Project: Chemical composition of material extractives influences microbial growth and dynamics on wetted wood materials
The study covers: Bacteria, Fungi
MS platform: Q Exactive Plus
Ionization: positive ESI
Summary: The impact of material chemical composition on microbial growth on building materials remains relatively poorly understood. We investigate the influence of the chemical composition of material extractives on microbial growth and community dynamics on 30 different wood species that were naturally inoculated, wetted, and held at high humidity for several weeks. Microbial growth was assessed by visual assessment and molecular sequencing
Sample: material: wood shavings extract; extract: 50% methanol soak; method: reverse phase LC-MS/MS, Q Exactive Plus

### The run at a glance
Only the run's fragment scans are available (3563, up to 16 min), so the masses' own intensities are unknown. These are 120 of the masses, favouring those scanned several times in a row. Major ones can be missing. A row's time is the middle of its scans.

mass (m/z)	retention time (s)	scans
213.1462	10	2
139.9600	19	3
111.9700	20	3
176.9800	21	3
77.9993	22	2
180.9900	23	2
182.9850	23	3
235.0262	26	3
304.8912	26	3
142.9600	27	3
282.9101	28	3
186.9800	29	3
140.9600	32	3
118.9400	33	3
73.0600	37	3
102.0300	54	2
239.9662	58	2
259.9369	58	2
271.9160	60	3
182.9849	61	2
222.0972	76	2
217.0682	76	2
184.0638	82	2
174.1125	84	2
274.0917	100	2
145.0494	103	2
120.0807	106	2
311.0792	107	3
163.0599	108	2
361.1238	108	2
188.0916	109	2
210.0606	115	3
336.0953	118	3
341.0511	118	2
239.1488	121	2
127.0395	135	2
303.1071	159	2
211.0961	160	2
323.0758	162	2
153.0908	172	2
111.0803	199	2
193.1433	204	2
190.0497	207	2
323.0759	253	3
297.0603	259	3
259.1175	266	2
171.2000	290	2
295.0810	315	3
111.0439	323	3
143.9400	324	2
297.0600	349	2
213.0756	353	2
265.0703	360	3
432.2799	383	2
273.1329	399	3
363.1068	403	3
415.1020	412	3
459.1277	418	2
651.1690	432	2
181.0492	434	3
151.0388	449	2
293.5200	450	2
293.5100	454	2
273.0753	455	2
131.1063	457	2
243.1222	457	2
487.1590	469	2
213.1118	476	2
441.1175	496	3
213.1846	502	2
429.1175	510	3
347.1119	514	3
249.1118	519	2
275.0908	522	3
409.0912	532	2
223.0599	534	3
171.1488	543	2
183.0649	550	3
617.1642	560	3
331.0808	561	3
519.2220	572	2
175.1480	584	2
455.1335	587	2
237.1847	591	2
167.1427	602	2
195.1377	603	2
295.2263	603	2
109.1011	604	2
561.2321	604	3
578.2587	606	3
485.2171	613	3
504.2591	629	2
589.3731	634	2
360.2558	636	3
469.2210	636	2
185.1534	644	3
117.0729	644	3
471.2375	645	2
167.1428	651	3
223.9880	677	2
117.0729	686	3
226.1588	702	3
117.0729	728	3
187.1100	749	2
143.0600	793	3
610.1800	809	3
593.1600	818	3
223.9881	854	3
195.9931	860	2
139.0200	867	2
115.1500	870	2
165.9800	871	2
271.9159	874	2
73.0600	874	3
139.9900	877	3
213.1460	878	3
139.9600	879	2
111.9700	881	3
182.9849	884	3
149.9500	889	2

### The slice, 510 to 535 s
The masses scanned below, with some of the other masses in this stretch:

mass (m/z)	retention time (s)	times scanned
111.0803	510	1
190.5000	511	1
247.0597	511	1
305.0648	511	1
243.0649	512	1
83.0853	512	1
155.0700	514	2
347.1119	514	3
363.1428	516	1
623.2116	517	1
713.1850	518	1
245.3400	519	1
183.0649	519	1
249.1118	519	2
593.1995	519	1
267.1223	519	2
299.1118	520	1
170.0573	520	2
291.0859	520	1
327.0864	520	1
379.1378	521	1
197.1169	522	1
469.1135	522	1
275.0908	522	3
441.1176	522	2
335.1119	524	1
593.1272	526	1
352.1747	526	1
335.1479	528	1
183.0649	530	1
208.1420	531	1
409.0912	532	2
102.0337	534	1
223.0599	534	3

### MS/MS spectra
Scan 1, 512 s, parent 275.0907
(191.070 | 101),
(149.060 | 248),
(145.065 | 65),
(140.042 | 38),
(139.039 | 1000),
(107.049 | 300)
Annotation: [M+H]+, C15H14O5, Oc1ccc(C2Oc3cc(O)cc(O)c3CC2O)cc1, Afzelechin [level 2]. Belongs to Phenylpropanoids and polyketides > Flavonoids.
Peaks:
- m/z 107.049 C7H7O+ hydroxybenzyl
- m/z 139.039 C7H7O3+
- m/z 145.065 C10H9O+
- m/z 149.060 C9H9O2+
- m/z 191.070 C11H11O3+ loss of C4H4O2

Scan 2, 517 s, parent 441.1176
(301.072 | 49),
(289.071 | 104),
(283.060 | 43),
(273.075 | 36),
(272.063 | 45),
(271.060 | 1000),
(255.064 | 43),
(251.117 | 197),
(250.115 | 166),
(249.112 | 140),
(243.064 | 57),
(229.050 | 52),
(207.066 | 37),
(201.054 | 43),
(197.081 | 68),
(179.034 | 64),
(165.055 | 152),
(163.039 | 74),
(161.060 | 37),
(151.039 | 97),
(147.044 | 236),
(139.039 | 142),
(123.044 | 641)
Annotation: C23H21O9+; most likely C23H20O9 as [M+H]+. No structure assigned.
Peaks:
- m/z 123.044 C7H7O2+
- m/z 139.039 C7H7O3+
- m/z 147.044 C9H7O2+
- m/z 151.039 C8H7O3+
- m/z 163.039 C9H7O3+
- m/z 165.055 C9H9O3+
- m/z 179.034 C9H7O4+
- m/z 197.081 C10H13O4+
- m/z 201.054 C12H9O3+
- m/z 229.050 C13H9O4+
- m/z 243.064 C14H11O4+
- m/z 255.064 C15H11O4+
- m/z 271.060 C15H11O5+
- m/z 283.060 C16H11O5+
- m/z 289.071 C15H13O6+

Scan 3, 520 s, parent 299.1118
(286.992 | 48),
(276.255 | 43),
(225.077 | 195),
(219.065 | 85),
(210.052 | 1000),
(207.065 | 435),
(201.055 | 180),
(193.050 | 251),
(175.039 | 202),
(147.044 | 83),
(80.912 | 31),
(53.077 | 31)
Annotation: C14H19O7+; most likely C14H18O7 as [M+H]+. No structure assigned.
Peaks:
- m/z 147.044 C9H7O2+
- m/z 193.050 C10H9O4+
- m/z 201.055 C12H9O3+
- m/z 207.065 C11H11O4+ loss of C3H8O3
- m/z 210.052 C10H10O5+•
- m/z 219.065 C12H11O4+
- m/z 225.077 C11H13O5+ loss of C3H6O2
Structure candidates for C14H18O7 [M+H]+, most likely first:
- COc1cc(C=CC(=O)O)cc(OC)c1OCC(O)CO (in silico): 0.05
- COc1cc(C=CC(=O)O)cc(OC)c1OC(CO)CO (in silico): 0.05
- not listed: 0.90

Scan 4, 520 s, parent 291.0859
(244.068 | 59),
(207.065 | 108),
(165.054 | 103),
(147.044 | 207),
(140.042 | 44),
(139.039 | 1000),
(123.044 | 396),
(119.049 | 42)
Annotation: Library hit: epicatechin; C15H14O6; [M+H]+; Oc1cc(O)c2c(c1)OC(c1ccc(O)c(O)c1)C(O)C2. Could also be 3`,4,4`,5,7-Pentahydroxyflavan (Oc1cc(O)c2c(c1)OC(c1ccc(O)c(O)c1)CC2O). Class: Flavonoids.
Peaks:
- m/z 119.049 C8H7O+
- m/z 123.044 C7H7O2+
- m/z 139.039 C7H7O3+
- m/z 147.044 C9H7O2+
- m/z 165.054 C9H9O3+
- m/z 207.065 C11H11O4+ loss of C4H4O2

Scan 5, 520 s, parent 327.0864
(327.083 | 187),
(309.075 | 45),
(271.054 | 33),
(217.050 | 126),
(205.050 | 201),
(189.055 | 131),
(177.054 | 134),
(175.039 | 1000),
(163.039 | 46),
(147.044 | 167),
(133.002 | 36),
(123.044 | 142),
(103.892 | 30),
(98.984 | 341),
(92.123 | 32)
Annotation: Composition C18H15O6+; not identified further.
Peaks:
- m/z 123.044 C7H7O2+
- m/z 147.044 C9H7O2+
- m/z 163.039 C9H7O3+
- m/z 175.039 C10H7O3+
- m/z 177.054 C10H9O3+
- m/z 189.055 C11H9O3+
- m/z 205.050 C11H9O4+
- m/z 217.050 C12H9O4+
- m/z 309.075 C18H13O5+ loss of H2O
- m/z 327.083 C18H15O6+ precursor

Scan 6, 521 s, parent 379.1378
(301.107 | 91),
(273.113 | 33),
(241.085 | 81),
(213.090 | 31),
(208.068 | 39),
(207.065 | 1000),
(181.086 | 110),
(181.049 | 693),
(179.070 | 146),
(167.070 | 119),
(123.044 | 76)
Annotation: C19H23O8+; most likely C19H22O8 as [M+H]+. No structure assigned.
Peaks:
- m/z 123.044 C7H7O2+
- m/z 167.070 C9H11O3+
- m/z 179.070 C10H11O3+
- m/z 181.049 C9H9O4+
- m/z 181.086 C10H13O3+
- m/z 207.065 C11H11O4+
- m/z 241.085 C15H13O3+
- m/z 301.107 C17H17O5+ loss of C2H6O3
Structure candidates for C19H22O8 [M+H]+, most likely first:
- COc1cc(C(=O)C(CO)c2cc(OC)c(O)c(OC)c2)cc(OC)c1O: 0.18
- COc1cc(C(=O)C(CO)Oc2c(OC)cccc2OC)cc(OC)c1O: 0.07
- not listed: 0.75

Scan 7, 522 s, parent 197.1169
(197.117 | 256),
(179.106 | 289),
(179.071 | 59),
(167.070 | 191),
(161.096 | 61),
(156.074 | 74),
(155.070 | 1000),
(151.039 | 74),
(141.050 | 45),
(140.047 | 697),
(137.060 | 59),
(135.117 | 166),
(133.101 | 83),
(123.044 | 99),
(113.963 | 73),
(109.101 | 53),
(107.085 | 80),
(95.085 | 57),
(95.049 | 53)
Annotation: Composition C11H17O3+; not identified further.
Peaks:
- m/z 95.049 C6H7O+
- m/z 95.085 C7H11+
- m/z 107.085 C8H11+ loss of C3H6O3
- m/z 109.101 C8H13+ loss of C3H4O3
- m/z 123.044 C7H7O2+ loss of C4H10O
- m/z 133.101 C10H13+ loss of CH2O2 + H2O
- m/z 135.117 C10H15+ loss of CH2O3
- m/z 137.060 C8H9O2+ loss of C3H8O
- m/z 140.047 C7H8O3+•
- m/z 155.070 C8H11O3+ loss of C3H6
- m/z 161.096 C11H13O+ loss of 2 H2O
- m/z 167.070 C9H11O3+ loss of C2H6
- m/z 179.106 C11H15O2+ loss of H2O
- m/z 197.117 C11H17O3+ precursor

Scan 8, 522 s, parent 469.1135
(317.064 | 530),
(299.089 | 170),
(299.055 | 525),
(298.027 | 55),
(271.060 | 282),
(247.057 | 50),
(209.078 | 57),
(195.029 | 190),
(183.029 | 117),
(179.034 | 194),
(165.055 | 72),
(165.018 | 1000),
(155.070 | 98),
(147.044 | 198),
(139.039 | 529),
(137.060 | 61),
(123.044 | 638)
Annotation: C24H21O10+; most likely C24H20O10 as [M+H]+. No structure assigned. Likely class: Flavonoids.
Peaks:
- m/z 123.044 C7H7O2+
- m/z 137.060 C8H9O2+
- m/z 139.039 C7H7O3+
- m/z 147.044 C9H7O2+
- m/z 155.070 C8H11O3+
- m/z 165.018 C8H5O4+
- m/z 165.055 C9H9O3+
- m/z 179.034 C9H7O4+
- m/z 183.029 C8H7O5+
- m/z 195.029 C9H7O5+
- m/z 271.060 C15H11O5+
- m/z 299.055 C16H11O6+
- m/z 317.064 C16H13O7+

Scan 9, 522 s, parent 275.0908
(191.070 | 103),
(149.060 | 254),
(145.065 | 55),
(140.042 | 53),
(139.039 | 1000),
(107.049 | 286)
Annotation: C15H14O5, seen as [M+H]+. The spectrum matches Afzelechin, Oc1ccc(C2Oc3cc(O)cc(O)c3CC2O)cc1 (MSI level 2). Belongs to Flavonoids.
Peaks:
- m/z 107.049 C7H7O+ hydroxybenzyl
- m/z 139.039 C7H7O3+
- m/z 145.065 C10H9O+
- m/z 149.060 C9H9O2+
- m/z 191.070 C11H11O3+ loss of C4H4O2

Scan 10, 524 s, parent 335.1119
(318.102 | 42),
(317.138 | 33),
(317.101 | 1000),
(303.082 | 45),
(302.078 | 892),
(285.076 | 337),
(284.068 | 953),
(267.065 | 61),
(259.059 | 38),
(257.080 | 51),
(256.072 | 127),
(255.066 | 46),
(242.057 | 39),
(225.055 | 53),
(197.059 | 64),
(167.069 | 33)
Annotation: C17H19O7+; most likely C17H18O7 as [M+H]+. No structure assigned.
Peaks:
- m/z 197.059 C13H9O2+
- m/z 225.055 C14H9O3+
- m/z 255.066 C15H11O4+
- m/z 256.072 C15H12O4+•
- m/z 257.080 C15H13O4+ loss of C2H6O3
- m/z 267.065 C16H11O4+
- m/z 284.068 C16H12O5+•
- m/z 285.076 C16H13O5+
- m/z 302.078 C16H14O6+•
- m/z 317.101 C17H17O6+ loss of H2O
Structure candidates for C17H18O7 [M+H]+, most likely first:
- Ventiloquinone K, COC1=C(O)c2c(OC)c3c(c(O)c2C(=O)C1=O)C(C)OC(C)C3: 0.08
- COc1cc(O)c2c(c1OC)C(=O)C1=C(CC(C)(O)CC1O)C2=O: 0.04
- not listed: 0.88

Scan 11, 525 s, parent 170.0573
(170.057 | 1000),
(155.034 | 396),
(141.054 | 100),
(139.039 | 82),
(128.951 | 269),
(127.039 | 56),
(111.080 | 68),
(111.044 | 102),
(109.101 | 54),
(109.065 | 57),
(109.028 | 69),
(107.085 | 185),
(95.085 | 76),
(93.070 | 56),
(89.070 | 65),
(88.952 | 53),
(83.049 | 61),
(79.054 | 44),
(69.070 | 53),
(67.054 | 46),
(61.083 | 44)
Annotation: Low-mass fragments fit 155.034 C7H7O4+, 139.039 C7H7O3+, 111.044 C6H7O2+, 109.065 C7H9O+, 109.028 C6H5O2+, 93.070 C7H9+, 89.070 C3H9N2O+, 79.054 C6H7+, 67.054 C5H7+. No confident formula. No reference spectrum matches.

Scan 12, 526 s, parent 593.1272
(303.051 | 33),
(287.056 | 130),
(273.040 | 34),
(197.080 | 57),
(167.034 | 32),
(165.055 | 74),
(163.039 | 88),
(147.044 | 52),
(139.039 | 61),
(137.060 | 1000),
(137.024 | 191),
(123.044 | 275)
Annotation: Formula candidates: C30H25O13+, score 0.68. Under C30H25O13+: assigned ions: 287.056 C15H11O6+, 197.080 C10H13O4+, 165.055 C9H9O3+, 163.039 C9H7O3+, 147.044 C9H7O2+, 139.039 C7H7O3+, 137.060 C8H9O2+, 137.024 C7H5O3+, 123.044 C7H7O2+. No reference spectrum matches.

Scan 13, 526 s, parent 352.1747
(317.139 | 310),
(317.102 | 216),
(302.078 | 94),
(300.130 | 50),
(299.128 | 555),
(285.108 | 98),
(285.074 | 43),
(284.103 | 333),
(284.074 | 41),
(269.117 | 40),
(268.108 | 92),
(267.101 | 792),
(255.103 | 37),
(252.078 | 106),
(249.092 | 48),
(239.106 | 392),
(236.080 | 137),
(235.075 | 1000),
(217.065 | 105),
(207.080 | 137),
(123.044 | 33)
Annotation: Tentative composition C18H26NO6+.
Peaks:
- m/z 207.080 C15H11O+
- m/z 235.075 C16H11O2+
- m/z 239.106 C16H15O2+
- m/z 249.092 C17H13O2+
- m/z 252.078 C16H12O3+•
- m/z 267.101 C17H15O3+
- m/z 269.117 C17H17O3+
- m/z 284.103 C17H16O4+•
- m/z 299.128 C18H19O4+ loss of 2 H2O + NH3
- m/z 317.139 C18H21O5+ loss of H2O + NH3

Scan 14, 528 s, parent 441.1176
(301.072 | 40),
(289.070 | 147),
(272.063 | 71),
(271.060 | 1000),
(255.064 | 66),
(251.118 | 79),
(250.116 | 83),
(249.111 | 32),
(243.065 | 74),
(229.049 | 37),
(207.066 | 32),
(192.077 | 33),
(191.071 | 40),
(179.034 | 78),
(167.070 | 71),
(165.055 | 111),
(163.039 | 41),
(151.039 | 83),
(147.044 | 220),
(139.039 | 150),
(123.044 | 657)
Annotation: C23H21O9+; most likely C23H20O9 as [M+H]+. No structure assigned. Likely class: Flavonoids.
Peaks:
- m/z 123.044 C7H7O2+
- m/z 139.039 C7H7O3+
- m/z 147.044 C9H7O2+
- m/z 151.039 C8H7O3+
- m/z 163.039 C9H7O3+
- m/z 165.055 C9H9O3+
- m/z 167.070 C9H11O3+
- m/z 179.034 C9H7O4+
- m/z 191.071 C11H11O3+
- m/z 243.065 C14H11O4+
- m/z 255.064 C15H11O4+
- m/z 271.060 C15H11O5+
- m/z 289.070 C15H13O6+

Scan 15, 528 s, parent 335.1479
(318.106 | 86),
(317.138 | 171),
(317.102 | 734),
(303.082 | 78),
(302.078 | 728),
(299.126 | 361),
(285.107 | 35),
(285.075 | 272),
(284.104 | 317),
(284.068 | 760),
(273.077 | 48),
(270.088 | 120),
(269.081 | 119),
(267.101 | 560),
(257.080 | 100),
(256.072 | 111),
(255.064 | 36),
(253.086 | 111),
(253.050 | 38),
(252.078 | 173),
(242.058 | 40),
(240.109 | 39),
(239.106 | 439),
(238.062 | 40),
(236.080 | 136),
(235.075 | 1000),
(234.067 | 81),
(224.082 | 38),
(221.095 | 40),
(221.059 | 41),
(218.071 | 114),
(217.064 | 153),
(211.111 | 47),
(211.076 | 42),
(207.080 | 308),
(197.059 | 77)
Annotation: C18H23O6+; most likely C18H22O6 as [M+H]+. No structure assigned.
Peaks:
- m/z 207.080 C15H11O+
- m/z 211.111 C15H15O+
- m/z 217.064 C16H9O+
- m/z 221.059 C15H9O2+
- m/z 235.075 C16H11O2+
- m/z 239.106 C16H15O2+
- m/z 252.078 C16H12O3+•
- m/z 253.086 C16H13O3+
- m/z 256.072 C15H12O4+•
- m/z 257.080 C15H13O4+
- m/z 267.101 C17H15O3+
- m/z 269.081 C16H13O4+
- m/z 270.088 C16H14O4+•
- m/z 284.104 C17H16O4+•
- m/z 299.126 C18H19O4+ loss of 2 H2O
- m/z 317.138 C18H21O5+ loss of H2O

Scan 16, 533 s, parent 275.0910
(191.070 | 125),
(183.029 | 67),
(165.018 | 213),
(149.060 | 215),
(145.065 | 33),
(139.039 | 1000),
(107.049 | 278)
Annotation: [M+H]+ of C15H14O5. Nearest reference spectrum Afzelechin, Oc1ccc(C2Oc3cc(O)cc(O)c3CC2O)cc1; the fit is partial, so an isomer is as likely. Compound class: Phenylpropanoids and polyketides / Flavonoids.
Peaks:
- m/z 107.049 C7H7O+
- m/z 139.039 C7H7O3+
- m/z 145.065 C10H9O+
- m/z 149.060 C9H9O2+
- m/z 191.070 C11H11O3+ loss of C4H4O2

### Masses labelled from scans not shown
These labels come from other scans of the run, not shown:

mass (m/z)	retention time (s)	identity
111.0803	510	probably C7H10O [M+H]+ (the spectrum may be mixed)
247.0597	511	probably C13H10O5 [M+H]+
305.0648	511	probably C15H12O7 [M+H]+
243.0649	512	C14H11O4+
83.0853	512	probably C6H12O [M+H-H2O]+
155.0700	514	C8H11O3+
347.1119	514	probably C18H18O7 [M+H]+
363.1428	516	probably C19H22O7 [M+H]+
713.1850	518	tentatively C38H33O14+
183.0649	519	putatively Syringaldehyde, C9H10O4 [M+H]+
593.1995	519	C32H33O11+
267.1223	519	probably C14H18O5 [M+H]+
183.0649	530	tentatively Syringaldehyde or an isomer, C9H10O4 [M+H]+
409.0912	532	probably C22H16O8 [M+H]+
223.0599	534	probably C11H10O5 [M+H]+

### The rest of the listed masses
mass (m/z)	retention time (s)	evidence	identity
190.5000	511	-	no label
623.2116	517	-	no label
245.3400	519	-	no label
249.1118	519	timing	probably [M+H-H2O]+ of the molecule that gives 267.1223 (C14H18O5)
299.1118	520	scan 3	probably C14H18O7 [M+H]+
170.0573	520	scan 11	no label
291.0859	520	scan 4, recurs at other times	putatively epicatechin or an isomer, C15H14O6 [M+H]+ (perhaps background, or a peak's tail)
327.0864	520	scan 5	C18H15O6+
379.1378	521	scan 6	probably C19H22O8 [M+H]+
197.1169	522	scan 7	C11H17O3+
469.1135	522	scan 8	probably C24H20O10 [M+H]+
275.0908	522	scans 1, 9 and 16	putatively Afzelechin, C15H14O5 [M+H]+
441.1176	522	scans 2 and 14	probably C23H20O9 [M+H]+
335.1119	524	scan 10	probably C17H18O7 [M+H]+
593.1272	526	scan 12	no label
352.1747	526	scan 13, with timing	probably [M+NH4]+ of the molecule that gives 335.1479 (C18H22O6)
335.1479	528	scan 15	probably C18H22O6 [M+H]+
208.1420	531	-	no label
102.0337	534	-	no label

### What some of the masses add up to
- At 519 s, 2 masses probably come from one molecule, C14H18O5: 267.1223 [M+H]+ and 249.1118 [M+H-H2O]+.
- At 528 s, 2 masses probably come from one molecule, C18H22O6: 335.1479 [M+H]+ and 352.1747 [M+NH4]+.